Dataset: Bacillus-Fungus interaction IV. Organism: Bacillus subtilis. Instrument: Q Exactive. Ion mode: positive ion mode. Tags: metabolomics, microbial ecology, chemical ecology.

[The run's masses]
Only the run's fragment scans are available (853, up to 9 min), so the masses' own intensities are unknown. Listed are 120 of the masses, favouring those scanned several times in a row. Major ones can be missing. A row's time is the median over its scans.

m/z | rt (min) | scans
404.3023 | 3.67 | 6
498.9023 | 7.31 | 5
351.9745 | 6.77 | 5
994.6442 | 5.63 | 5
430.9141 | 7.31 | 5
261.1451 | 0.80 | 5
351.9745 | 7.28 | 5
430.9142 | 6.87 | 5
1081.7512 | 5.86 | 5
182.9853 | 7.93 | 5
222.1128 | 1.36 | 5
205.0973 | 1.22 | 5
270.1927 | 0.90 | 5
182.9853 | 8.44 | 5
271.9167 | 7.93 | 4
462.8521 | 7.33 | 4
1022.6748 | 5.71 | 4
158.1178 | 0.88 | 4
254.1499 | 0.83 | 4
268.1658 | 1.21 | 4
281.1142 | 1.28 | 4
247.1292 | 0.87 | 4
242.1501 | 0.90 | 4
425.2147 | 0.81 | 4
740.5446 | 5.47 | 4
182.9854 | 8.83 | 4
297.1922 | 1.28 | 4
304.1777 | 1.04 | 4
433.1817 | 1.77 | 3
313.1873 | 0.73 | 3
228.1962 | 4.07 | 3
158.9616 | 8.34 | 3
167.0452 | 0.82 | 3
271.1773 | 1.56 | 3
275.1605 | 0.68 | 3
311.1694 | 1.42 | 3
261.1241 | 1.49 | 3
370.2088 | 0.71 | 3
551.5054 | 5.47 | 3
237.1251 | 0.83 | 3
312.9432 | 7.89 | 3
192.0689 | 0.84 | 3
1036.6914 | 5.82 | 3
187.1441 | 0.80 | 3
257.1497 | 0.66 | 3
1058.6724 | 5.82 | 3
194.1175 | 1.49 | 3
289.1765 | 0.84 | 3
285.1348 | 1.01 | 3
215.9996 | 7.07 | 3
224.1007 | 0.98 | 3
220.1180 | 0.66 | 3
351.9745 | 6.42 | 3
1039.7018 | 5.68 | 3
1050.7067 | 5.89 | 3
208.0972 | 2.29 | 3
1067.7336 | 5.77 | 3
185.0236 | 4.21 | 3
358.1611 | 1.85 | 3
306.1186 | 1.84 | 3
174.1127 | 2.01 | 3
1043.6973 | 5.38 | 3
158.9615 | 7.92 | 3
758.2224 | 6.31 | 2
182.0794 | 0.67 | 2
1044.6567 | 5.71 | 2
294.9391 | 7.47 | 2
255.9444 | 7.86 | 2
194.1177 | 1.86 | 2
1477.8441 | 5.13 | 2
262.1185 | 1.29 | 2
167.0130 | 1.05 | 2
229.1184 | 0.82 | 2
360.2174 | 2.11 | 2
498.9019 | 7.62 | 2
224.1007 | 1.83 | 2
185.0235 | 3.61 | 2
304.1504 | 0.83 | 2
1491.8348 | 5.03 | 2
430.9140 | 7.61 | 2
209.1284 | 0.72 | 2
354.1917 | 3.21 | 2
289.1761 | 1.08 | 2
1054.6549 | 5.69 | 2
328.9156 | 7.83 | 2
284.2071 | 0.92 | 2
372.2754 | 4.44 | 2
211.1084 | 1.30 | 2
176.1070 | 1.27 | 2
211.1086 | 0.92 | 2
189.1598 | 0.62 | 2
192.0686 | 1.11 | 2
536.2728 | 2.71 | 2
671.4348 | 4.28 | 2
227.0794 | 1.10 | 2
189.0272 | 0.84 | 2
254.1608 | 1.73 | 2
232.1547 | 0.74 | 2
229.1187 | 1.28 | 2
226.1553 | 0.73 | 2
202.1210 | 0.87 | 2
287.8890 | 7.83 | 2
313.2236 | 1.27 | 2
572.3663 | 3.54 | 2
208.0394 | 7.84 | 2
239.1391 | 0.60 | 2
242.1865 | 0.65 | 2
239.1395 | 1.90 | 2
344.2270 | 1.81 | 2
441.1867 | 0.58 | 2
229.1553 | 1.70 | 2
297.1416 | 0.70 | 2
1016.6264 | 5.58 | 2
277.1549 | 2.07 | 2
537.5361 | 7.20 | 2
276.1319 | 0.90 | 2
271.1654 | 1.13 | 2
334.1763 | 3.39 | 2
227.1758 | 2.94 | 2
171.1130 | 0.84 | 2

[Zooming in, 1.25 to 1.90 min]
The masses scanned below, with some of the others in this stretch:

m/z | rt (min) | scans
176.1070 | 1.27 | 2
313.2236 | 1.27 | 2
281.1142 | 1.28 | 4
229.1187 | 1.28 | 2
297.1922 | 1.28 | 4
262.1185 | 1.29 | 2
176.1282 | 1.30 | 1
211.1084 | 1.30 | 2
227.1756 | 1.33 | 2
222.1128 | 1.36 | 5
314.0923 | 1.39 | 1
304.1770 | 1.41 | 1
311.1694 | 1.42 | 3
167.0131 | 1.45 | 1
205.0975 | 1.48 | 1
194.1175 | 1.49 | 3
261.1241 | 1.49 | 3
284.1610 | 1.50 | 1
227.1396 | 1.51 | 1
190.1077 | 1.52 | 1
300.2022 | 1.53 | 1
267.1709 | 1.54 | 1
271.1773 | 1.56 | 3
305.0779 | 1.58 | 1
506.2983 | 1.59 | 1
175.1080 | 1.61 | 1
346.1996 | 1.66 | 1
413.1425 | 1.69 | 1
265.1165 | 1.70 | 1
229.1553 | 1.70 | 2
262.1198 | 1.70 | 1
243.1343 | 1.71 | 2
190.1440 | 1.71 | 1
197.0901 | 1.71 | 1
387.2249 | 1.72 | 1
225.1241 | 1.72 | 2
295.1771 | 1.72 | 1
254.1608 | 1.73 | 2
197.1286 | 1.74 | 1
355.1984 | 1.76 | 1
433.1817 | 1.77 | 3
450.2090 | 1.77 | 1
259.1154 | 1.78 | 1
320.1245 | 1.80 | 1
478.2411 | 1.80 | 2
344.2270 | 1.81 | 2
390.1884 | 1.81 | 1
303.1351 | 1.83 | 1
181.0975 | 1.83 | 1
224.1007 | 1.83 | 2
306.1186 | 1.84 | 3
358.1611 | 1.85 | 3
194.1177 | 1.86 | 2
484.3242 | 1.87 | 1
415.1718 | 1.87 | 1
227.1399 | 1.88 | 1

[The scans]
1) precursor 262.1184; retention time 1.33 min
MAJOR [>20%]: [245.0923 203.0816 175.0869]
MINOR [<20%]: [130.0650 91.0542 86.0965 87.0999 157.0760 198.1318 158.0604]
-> Composition C13H16N3O3+; not identified further.
Fragment ions: 86.0965 = C5H12N+; 91.0542 = C7H7+; 130.0650 = C9H8N+; 157.0760 = C10H9N2+; 158.0604 = C10H8NO+; 175.0869 = C10H11N2O+ (loss of C3H5NO2); 203.0816 = C11H11N2O2+ (loss of C2H5NO); 245.0923 = C13H13N2O3+ (loss of NH3)

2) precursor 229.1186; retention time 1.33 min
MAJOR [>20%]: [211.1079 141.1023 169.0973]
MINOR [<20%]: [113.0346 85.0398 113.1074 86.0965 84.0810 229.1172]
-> C10H17N2O4+; most likely C10H16N2O4 as [M+H]+. No structure assigned.
Chance of each structure for C10H16N2O4 [M+H]+: CC(C)CC1NC(=O)C(CC(=O)O)NC1=O 0.17; 2-(5-butan-2-yl-3,6-dioxopiperazin-2-yl)acetic acid, CCC(C)C1NC(=O)C(CC(=O)O)NC1=O (in silico) 0.04; something else 0.79
Fragment ions: 84.0810 = C5H10N+; 85.0398 = C3H5N2O+; 86.0965 = C5H12N+; 113.0346 = C4H5N2O2+; 113.1074 = C6H13N2+; 141.1023 = C7H13N2O+ (loss of C3H4O3); 169.0973 = C8H13N2O2+ (loss of C2H4O2); 211.1079 = C10H15N2O3+ (loss of H2O); 229.1172 = C10H17N2O4+ (precursor)

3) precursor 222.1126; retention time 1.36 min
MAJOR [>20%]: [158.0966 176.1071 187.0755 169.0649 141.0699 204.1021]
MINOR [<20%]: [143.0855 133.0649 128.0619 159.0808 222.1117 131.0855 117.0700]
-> C12H16NO3+; most likely C12H15NO3 as [M+H]+. No structure assigned.
Fragment ions: 117.0700 = C9H9+; 131.0855 = C10H11+ (loss of C2H5NO3); 133.0649 = C9H9O+ (loss of C3H7NO2); 141.0699 = C11H9+; 143.0855 = C11H11+ (loss of CH5NO3); 158.0966 = C11H12N+ (loss of CH2O2 + H2O); 159.0808 = C11H11O+ (loss of CH5NO2); 169.0649 = C12H9O+ (loss of 2 H2O + NH3); 176.1071 = C11H14NO+ (loss of CH2O2); 187.0755 = C12H11O2+ (loss of H2O + NH3); 204.1021 = C12H14NO2+ (loss of H2O); 222.1117 = C12H16NO3+ (precursor)

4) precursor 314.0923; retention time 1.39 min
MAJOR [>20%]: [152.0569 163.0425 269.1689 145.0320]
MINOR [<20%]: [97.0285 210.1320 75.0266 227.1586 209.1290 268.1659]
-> C11H16N5O4S+; most likely C11H15N5O4S as [M+H]+. No structure assigned.
Chance of each structure for C11H15N5O4S [M+H]+: CSCC1OC(n2cnc3c(=O)[nH]c(N)nc32)C(O)C1O 0.48; CSCC1OC(n2c(=O)[nH]c3c(N)ncnc32)C(O)C1O 0.06; something else 0.46
Fragment ions: 75.0266 = C3H7S+; 97.0285 = C5H5O2+; 145.0320 = C6H9O2S+; 152.0569 = C5H6N5O+; 163.0425 = C6H11O3S+

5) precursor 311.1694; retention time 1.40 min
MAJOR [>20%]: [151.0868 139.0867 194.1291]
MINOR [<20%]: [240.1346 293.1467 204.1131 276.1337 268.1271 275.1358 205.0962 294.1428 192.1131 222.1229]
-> Ranked ion formulas (unconfirmed): C12H24N4NaO4+, score 0.13. Fragments with one fitting formula: 139.0867 C7H11N2O+.

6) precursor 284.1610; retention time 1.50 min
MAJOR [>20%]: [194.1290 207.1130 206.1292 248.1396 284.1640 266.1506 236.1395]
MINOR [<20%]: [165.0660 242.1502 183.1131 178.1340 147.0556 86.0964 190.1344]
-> Best ion formula, uncertain: C13H22N3O4+.
Fragment ions: 86.0964 = C5H12N+; 147.0556 = C8H7N2O+; 165.0660 = C8H9N2O2+; 178.1340 = C10H16N3+; 183.1131 = C9H15N2O2+; 190.1344 = C11H16N3+ (loss of C2H6O4); 194.1290 = C10H16N3O+ (loss of C3H6O3); 206.1292 = C11H16N3O+ (loss of C2H6O3); 207.1130 = C11H15N2O2+ (loss of C2H7NO2); 236.1395 = C12H18N3O2+ (loss of CH4O2); 242.1502 = C11H20N3O3+ (loss of C2H2O); 248.1396 = C13H18N3O2+ (loss of 2 H2O); 266.1506 = C13H20N3O3+ (loss of H2O); 284.1640 = C13H22N3O4+ (precursor)

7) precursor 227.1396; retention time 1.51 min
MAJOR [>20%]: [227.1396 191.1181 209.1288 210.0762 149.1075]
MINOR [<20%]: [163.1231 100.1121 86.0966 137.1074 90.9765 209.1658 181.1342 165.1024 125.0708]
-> C11H19N2O3+; most likely C11H18N2O3 as [M+H]+. No structure assigned. Class: Diazines.
Chance of each structure for C11H18N2O3 [M+H]+: Cc1nc(C)c(CC(O)C(O)CO)nc1C (in silico) 0.12; something else 0.88
Fragment ions: 86.0966 = C5H12N+; 100.1121 = C6H14N+; 125.0708 = C6H9N2O+; 137.1074 = C8H13N2+ (loss of C3H6O3); 149.1075 = C9H13N2+ (loss of C2H6O3); 163.1231 = C10H15N2+ (loss of CH2O2 + H2O); 165.1024 = C9H13N2O+ (loss of C2H6O2); 181.1342 = C10H17N2O+ (loss of CH2O2); 191.1181 = C11H15N2O+ (loss of 2 H2O); 209.1288 = C11H17N2O2+ (loss of H2O); 227.1396 = C11H19N2O3+ (precursor)

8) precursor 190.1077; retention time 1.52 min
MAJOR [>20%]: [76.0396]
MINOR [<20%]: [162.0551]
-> Composition C8H16NO4+; not identified further.
Fragment ions: 76.0396 = C2H6NO2+

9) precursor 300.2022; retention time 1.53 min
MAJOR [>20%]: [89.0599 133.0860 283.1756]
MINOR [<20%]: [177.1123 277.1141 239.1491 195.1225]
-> Best structure, with high confidence: Hexaethylene glycol, OCCOCCOCCOCCOCCOCCO (C12H26O7, [M+NH4]+). Class: Organooxygen compounds.
Chance of each structure for C12H26O7 [M+NH4]+: Hexaethylene glycol, OCCOCCOCCOCCOCCOCCO 0.93; something else 0.07
Fragment ions: 89.0599 = C4H9O2+; 133.0860 = C6H13O3+; 195.1225 = C8H19O5+; 239.1491 = C10H23O6+ (loss of C2H7NO); 283.1756 = C12H27O7+ (loss of NH3)

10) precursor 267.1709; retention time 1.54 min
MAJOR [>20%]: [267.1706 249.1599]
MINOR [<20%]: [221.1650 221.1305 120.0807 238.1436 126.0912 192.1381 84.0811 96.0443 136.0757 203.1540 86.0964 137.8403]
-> C14H23N2O3+; most likely C14H22N2O3 as [M+H]+. No structure assigned.
Fragment ions: 84.0811 = C5H10N+; 86.0964 = C5H12N+; 96.0443 = C5H6NO+; 120.0807 = C8H10N+; 126.0912 = C7H12NO+; 136.0757 = C8H10NO+; 192.1381 = C12H18NO+ (loss of C2H5NO2); 203.1540 = C13H19N2+ (loss of CH2O2 + H2O); 221.1650 = C13H21N2O+ (loss of CH2O2); 238.1436 = C13H20NO3+ (loss of CH3N); 249.1599 = C14H21N2O2+ (loss of H2O); 267.1706 = C14H23N2O3+ (precursor)

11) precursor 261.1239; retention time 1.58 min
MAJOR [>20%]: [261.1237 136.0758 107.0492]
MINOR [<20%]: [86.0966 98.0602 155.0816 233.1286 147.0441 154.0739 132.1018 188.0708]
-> Tentative: cyclo(tyrosyl-prolyl) (C14H16N2O3, [M+H]+), O=C1C(Cc2ccc(O)cc2)N=C(O)C2CCCN12, or a close isomer.
Fragment ions: 98.0602 = C5H8NO+; 107.0492 = C7H7O+; 136.0758 = C8H10NO+; 147.0441 = C9H7O2+; 155.0816 = C7H11N2O2+; 233.1286 = C13H17N2O2+ (loss of CO); 261.1237 = C14H17N2O3+ (precursor)

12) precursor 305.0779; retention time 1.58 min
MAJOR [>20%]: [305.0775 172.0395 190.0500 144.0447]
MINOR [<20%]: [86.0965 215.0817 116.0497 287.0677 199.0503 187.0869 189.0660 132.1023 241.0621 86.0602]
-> C14H13N2O6+; most likely C14H12N2O6 as [M+H]+. No structure assigned. Class: Carboxylic acids and derivatives.
Chance of each structure for C14H12N2O6 [M+H]+: 2-(2-oxo-1,2-dihydroquinoline-4-carboxamido)succinic acid, O=C(O)CC(NC(=O)c1cc(O)nc2ccccc12)C(=O)O 0.30; something else 0.70
Fragment ions: 86.0602 = C4H8NO+; 116.0497 = C8H6N+; 144.0447 = C9H6NO+; 172.0395 = C10H6NO2+; 187.0869 = C11H11N2O+; 189.0660 = C10H9N2O2+; 190.0500 = C10H8NO3+; 199.0503 = C11H7N2O2+; 215.0817 = C12H11N2O2+ (loss of C2H2O4); 241.0621 = C13H9N2O3+ (loss of CH2O2 + H2O); 287.0677 = C14H11N2O5+ (loss of H2O); 305.0775 = C14H13N2O6+ (precursor)

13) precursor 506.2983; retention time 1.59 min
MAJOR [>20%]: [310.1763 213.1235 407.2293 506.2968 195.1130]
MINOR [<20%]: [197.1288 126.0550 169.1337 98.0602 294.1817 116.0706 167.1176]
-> C25H40N5O6+; most likely C25H39N5O6 as [M+H]+. No structure assigned.
Chance of each structure for C25H39N5O6 [M+H]+: CC(C)C(N)C(=O)N1CCCC1C(=O)N1CCCC1C(=O)N1CCCC1C(=O)N1CCCC1C(=O)O (in silico) 0.20; something else 0.80
Fragment ions: 98.0602 = C5H8NO+; 116.0706 = C5H10NO2+; 126.0550 = C6H8NO2+; 167.1176 = C9H15N2O+; 169.1337 = C9H17N2O+; 195.1130 = C10H15N2O2+; 197.1288 = C10H17N2O2+; 213.1235 = C10H17N2O3+; 294.1817 = C15H24N3O3+; 310.1763 = C15H24N3O4+; 407.2293 = C20H31N4O5+ (loss of C5H9NO); 506.2968 = C25H40N5O6+ (precursor)

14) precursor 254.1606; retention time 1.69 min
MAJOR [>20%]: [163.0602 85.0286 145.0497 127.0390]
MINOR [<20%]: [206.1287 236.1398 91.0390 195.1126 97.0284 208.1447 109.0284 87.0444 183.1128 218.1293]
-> Composition C10H24NO6+; not identified further. A better scan would help confirm this. Some main peaks are unassigned, so the spectrum may be mixed.

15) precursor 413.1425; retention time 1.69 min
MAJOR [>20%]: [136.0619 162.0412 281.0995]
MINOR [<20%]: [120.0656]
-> C15H20N6O8, seen as [M+H]+. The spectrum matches N6-Threonylcarbamoyladenosine, CC(O)C(NC(=O)Nc1ncnc2c1ncn2C1OC(CO)C(O)C1O)C(=O)O (MSI level 2).
Fragment ions: 120.0656 = C4H10NO3+; 136.0619 = C5H6N5+ protonated adenine; 162.0412 = C6H4N5O+; 281.0995 = C10H13N6O4+

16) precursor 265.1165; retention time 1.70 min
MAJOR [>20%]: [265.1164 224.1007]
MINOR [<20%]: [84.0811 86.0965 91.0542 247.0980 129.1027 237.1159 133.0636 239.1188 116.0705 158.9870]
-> Composition C11H18N2NaO4+; not identified further. This ion alone may not settle the call.

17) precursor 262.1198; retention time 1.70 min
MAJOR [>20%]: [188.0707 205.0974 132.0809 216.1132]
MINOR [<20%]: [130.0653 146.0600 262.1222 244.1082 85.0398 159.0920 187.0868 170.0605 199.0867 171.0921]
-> Tentatively Glycyl-tryptophan, NCC(=O)NC(Cc1c[nH]c2ccccc12)C(=O)O or a related isomer (C13H15N3O3, [M+H]+).
Fragment ions: 85.0398 = C3H5N2O+; 130.0653 = C9H8N+; 132.0809 = C9H10N+; 146.0600 = C9H8NO+; 159.0920 = C10H11N2+; 170.0605 = C11H8NO+ (loss of C2H8N2O2); 171.0921 = C11H11N2+ (loss of C2H5NO3); 187.0868 = C11H11N2O+ (loss of C2H5NO2); 188.0707 = C11H10NO2+ (loss of C2H6N2O); 199.0867 = C12H11N2O+ (loss of CH5NO2); 205.0974 = C11H13N2O2+ (loss of C2H3NO); 216.1132 = C12H14N3O+ (loss of CH2O2); 244.1082 = C13H14N3O2+ (loss of H2O)

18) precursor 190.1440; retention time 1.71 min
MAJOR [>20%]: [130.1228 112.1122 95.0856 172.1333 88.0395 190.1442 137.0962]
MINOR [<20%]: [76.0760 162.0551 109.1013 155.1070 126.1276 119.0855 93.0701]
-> C9H20NO3+; most likely C9H19NO3 as [M+H]+. No structure assigned.
Chance of each structure for C9H19NO3 [M+H]+: CCCCCC(O)C(N)CC(=O)O (in silico) 0.19; CCCCC(O)CC(N)CC(=O)O (in silico) 0.03; something else 0.78
Fragment ions: 76.0760 = C3H10NO+; 88.0395 = C3H6NO2+; 93.0701 = C7H9+; 95.0856 = C7H11+; 109.1013 = C8H13+; 112.1122 = C7H14N+ (loss of C2H6O3); 119.0855 = C9H11+; 126.1276 = C8H16N+ (loss of CH2O2 + H2O); 130.1228 = C7H16NO+ (loss of C2H4O2); 137.0962 = C9H13O+ (loss of 2 H2O + NH3); 155.1070 = C9H15O2+ (loss of H2O + NH3); 172.1333 = C9H18NO2+ (loss of H2O); 190.1442 = C9H20NO3+ (precursor)

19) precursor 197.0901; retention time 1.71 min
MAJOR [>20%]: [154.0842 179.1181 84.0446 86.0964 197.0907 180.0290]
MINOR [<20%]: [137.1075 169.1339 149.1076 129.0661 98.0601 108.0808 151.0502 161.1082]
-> C7H14N2NaO3+; most likely C7H14N2O3 as [M+Na]+. No structure assigned. This ion alone may not settle the call.
Fragment ions: 84.0446 = C4H6NO+; 86.0964 = C5H12N+; 98.0601 = C5H8NO+ (loss of C2H6NNaO2); 108.0808 = C7H10N+; 129.0661 = C5H9N2O2+ (loss of C2H5NaO); 154.0842 = C6H13NNaO2+ (loss of HNCO); 197.0907 = C7H14N2NaO3+ (precursor)

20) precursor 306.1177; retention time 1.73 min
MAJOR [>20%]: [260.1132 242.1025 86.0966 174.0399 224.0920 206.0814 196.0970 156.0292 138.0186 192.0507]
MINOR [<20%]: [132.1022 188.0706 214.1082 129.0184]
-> Composition C12H20NO8+; not identified further.
Fragment ions: 86.0966 = C5H12N+; 129.0184 = C5H5O4+; 132.1022 = C6H14NO2+; 138.0186 = C6H4NO3+; 156.0292 = C6H6NO4+; 174.0399 = C6H8NO5+; 188.0706 = C11H10NO2+; 192.0507 = C6H10NO6+; 196.0970 = C10H14NO3+; 206.0814 = C11H12NO3+; 214.1082 = C10H16NO4+ (loss of C2H4O4); 224.0920 = C11H14NO4+; 242.1025 = C11H16NO5+ (loss of CH2O2 + H2O); 260.1132 = C11H18NO6+ (loss of CH2O2)

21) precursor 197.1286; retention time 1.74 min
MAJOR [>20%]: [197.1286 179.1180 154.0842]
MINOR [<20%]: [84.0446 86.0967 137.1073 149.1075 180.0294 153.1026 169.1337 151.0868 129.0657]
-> Composition C10H17N2O2+; not identified further.
Fragment ions: 84.0446 = C4H6NO+; 86.0967 = C5H12N+; 129.0657 = C5H9N2O2+ (loss of C5H8); 137.1073 = C8H13N2+ (loss of C2H4O2); 149.1075 = C9H13N2+ (loss of CH4O2); 151.0868 = C8H11N2O+ (loss of C2H6O); 153.1026 = C8H13N2O+ (loss of C2H4O); 169.1337 = C9H17N2O+ (loss of CO); 179.1180 = C10H15N2O+ (loss of H2O); 197.1286 = C10H17N2O2+ (precursor)

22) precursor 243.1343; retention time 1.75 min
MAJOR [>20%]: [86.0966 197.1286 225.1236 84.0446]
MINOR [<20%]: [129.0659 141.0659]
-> Composition C11H19N2O4+; not identified further.
Fragment ions: 84.0446 = C4H6NO+; 86.0966 = C5H12N+; 129.0659 = C5H9N2O2+; 141.0659 = C6H9N2O2+; 197.1286 = C10H17N2O2+ (loss of CH2O2); 225.1236 = C11H17N2O3+ (loss of H2O)

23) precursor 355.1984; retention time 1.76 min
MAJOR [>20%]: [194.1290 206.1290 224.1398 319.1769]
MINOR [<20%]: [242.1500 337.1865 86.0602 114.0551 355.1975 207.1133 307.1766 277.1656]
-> C16H27N4O5+; most likely C16H26N4O5 as [M+H]+. No structure assigned.
Fragment ions: 86.0602 = C4H8NO+; 114.0551 = C5H8NO2+; 194.1290 = C10H16N3O+; 206.1290 = C11H16N3O+; 207.1133 = C11H15N2O2+; 224.1398 = C11H18N3O2+; 242.1500 = C11H20N3O3+; 277.1656 = C14H21N4O2+ (loss of C2H6O3); 307.1766 = C15H23N4O3+ (loss of CH4O2); 319.1769 = C16H23N4O3+ (loss of 2 H2O); 337.1865 = C16H25N4O4+ (loss of H2O); 355.1975 = C16H27N4O5+ (precursor)

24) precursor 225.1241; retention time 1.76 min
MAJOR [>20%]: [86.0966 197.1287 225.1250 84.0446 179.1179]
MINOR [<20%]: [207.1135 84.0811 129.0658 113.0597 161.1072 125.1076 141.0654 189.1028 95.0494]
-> Composition C11H17N2O3+; not identified further.
Fragment ions: 84.0446 = C4H6NO+; 84.0811 = C5H10N+; 86.0966 = C5H12N+; 95.0494 = C6H7O+; 113.0597 = C6H9O2+; 125.1076 = C7H13N2+; 129.0658 = C5H9N2O2+ (loss of C6H8O); 141.0654 = C6H9N2O2+ (loss of C5H8O); 161.1072 = C10H13N2+ (loss of CH2O2 + H2O); 179.1179 = C10H15N2O+ (loss of CH2O2); 189.1028 = C11H13N2O+ (loss of 2 H2O); 197.1287 = C10H17N2O2+ (loss of CO); 207.1135 = C11H15N2O2+ (loss of H2O); 225.1250 = C11H17N2O3+ (precursor)

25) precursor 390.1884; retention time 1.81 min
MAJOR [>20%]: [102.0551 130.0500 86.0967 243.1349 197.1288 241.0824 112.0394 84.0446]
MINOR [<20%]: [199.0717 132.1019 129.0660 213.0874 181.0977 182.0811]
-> C16H28N3O8+; most likely C16H27N3O8 as [M+H]+. No structure assigned.
Fragment ions: 84.0446 = C4H6NO+; 86.0967 = C5H12N+; 102.0551 = C4H8NO2+; 112.0394 = C5H6NO2+; 129.0660 = C5H9N2O2+; 130.0500 = C5H8NO3+; 132.1019 = C6H14NO2+; 181.0977 = C9H13N2O2+; 182.0811 = C9H12NO3+; 197.1288 = C10H17N2O2+; 199.0717 = C8H11N2O4+; 213.0874 = C9H13N2O4+; 241.0824 = C10H13N2O5+; 243.1349 = C11H19N2O4+

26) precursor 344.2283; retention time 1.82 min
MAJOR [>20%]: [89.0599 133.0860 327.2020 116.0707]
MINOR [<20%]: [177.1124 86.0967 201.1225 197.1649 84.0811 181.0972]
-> Composition C14H34NO8+; not identified further.
Fragment ions: 89.0599 = C4H9O2+; 133.0860 = C6H13O3+; 177.1124 = C8H17O4+; 327.2020 = C14H31O8+ (loss of NH3)

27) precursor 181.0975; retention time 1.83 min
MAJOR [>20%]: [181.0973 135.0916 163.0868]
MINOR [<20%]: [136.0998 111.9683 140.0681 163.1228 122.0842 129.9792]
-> Composition C9H13N2O2+; not identified further.
Fragment ions: 135.0916 = C8H11N2+ (loss of CH2O2); 163.0868 = C9H11N2O+ (loss of H2O); 181.0973 = C9H13N2O2+ (precursor)

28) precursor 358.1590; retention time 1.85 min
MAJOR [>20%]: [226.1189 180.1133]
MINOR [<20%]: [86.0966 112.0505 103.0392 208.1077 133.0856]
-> C15H24N3O7+; most likely C15H23N3O7 as [M+H]+. No structure assigned.
Fragment ions: 86.0966 = C5H12N+; 103.0392 = C4H7O3+; 112.0505 = C4H6N3O+; 133.0856 = C6H13O3+; 180.1133 = C9H14N3O+; 208.1077 = C10H14N3O2+; 226.1189 = C10H16N3O3+

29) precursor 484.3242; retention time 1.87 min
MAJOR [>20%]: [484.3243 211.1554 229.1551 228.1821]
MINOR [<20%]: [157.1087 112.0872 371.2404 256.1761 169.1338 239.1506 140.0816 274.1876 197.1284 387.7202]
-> C22H42N7O5+; most likely C22H41N7O5 as [M+H]+. No structure assigned.
Chance of each structure for C22H41N7O5 [M+H]+: CCC(C)C(NC(=O)C1CCCN1C(=O)C(NC(=O)C(N)CCCNC(=N)N)C(C)C)C(=O)O (in silico) 0.08; CC(C)CC(NC(=O)C1CCCN1C(=O)C(NC(=O)C(N)CCCNC(=N)N)C(C)C)C(=O)O (in silico) 0.07; something else 0.85
Fragment ions: 112.0872 = C5H10N3+; 140.0816 = C6H10N3O+; 157.1087 = C6H13N4O+; 169.1338 = C9H17N2O+; 197.1284 = C10H17N2O2+; 211.1554 = C10H19N4O+; 228.1821 = C10H22N5O+; 229.1551 = C11H21N2O3+; 239.1506 = C11H19N4O2+; 256.1761 = C11H22N5O2+; 274.1876 = C11H24N5O3+; 371.2404 = C16H31N6O4+; 484.3243 = C22H42N7O5+ (precursor)

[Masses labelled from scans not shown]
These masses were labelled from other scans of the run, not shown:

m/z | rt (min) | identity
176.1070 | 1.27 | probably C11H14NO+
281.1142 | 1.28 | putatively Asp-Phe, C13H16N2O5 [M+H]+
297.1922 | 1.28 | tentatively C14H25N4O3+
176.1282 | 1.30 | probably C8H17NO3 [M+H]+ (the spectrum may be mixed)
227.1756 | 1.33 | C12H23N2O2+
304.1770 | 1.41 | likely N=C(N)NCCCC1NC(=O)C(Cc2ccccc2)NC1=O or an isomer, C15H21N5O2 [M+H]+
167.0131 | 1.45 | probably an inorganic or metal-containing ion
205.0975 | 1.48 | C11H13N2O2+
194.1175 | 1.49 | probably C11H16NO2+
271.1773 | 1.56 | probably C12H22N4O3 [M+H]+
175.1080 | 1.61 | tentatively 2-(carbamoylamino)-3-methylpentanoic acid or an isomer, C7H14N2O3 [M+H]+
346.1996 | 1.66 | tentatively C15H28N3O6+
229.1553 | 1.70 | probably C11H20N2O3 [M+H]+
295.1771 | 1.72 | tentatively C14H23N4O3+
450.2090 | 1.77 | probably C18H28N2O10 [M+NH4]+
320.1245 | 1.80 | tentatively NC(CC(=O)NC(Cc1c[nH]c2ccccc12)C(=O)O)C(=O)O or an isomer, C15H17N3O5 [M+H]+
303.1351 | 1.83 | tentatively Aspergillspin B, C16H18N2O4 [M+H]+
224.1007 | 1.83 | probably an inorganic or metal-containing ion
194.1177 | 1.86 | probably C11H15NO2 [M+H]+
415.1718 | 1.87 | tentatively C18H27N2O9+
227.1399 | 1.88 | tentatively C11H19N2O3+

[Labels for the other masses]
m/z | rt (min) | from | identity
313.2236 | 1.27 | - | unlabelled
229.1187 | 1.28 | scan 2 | probably C10H16N2O4 [M+H]+
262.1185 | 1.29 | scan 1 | C13H16N3O3+
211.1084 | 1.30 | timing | probably [M+H-H2O]+ of the molecule that gives 229.1187 (C10H16N2O4)
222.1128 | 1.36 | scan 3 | probably C12H15NO3 [M+H]+
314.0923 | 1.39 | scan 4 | probably C11H15N5O4S [M+H]+
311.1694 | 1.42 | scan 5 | unlabelled
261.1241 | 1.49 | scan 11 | tentatively cyclo(tyrosyl-prolyl) or an isomer, C14H16N2O3 [M+H]+
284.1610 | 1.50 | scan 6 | tentatively C13H22N3O4+
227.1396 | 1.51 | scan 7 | probably C11H18N2O3 [M+H]+
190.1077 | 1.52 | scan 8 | C8H16NO4+
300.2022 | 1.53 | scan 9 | Hexaethylene glycol, C12H26O7 [M+NH4]+, usually a lab contaminant
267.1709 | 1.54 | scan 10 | probably C14H22N2O3 [M+H]+
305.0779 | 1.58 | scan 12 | probably C14H12N2O6 [M+H]+
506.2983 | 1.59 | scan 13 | probably C25H39N5O6 [M+H]+
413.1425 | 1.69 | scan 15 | putatively N6-Threonylcarbamoyladenosine, C15H20N6O8 [M+H]+
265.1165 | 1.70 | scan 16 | probably C11H18N2NaO4+
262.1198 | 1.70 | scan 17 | tentatively Glycyl-tryptophan or an isomer, C13H15N3O3 [M+H]+
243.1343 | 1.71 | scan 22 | C11H19N2O4+
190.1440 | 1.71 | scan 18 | probably C9H19NO3 [M+H]+
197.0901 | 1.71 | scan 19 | probably C7H14N2O3 [M+Na]+
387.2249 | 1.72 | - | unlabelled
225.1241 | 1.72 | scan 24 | C11H17N2O3+
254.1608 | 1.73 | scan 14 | probably C10H24NO6+ (the spectrum may be mixed)
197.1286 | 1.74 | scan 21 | C10H17N2O2+
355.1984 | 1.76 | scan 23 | probably C16H26N4O5 [M+H]+
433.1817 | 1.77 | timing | probably [M+H]+ of the molecule that gives 450.2090 (C18H28N2O10)
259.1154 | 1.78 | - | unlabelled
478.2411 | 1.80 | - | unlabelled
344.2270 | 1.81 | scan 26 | C14H34NO8+
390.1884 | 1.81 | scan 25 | probably C16H27N3O8 [M+H]+
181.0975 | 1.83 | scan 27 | C9H13N2O2+
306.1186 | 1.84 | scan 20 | C12H20NO8+
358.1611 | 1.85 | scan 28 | probably C15H23N3O7 [M+H]+
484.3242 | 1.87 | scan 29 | probably C22H41N7O5 [M+H]+

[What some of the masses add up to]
- At 1.28 min, 2 masses probably come from one molecule, C10H16N2O4: 229.1187 [M+H]+ and 211.1084 [M+H-H2O]+.
- At 1.77 min, 2 masses probably come from one molecule, C18H28N2O10: 450.2090 [M+NH4]+ and 433.1817 [M+H]+.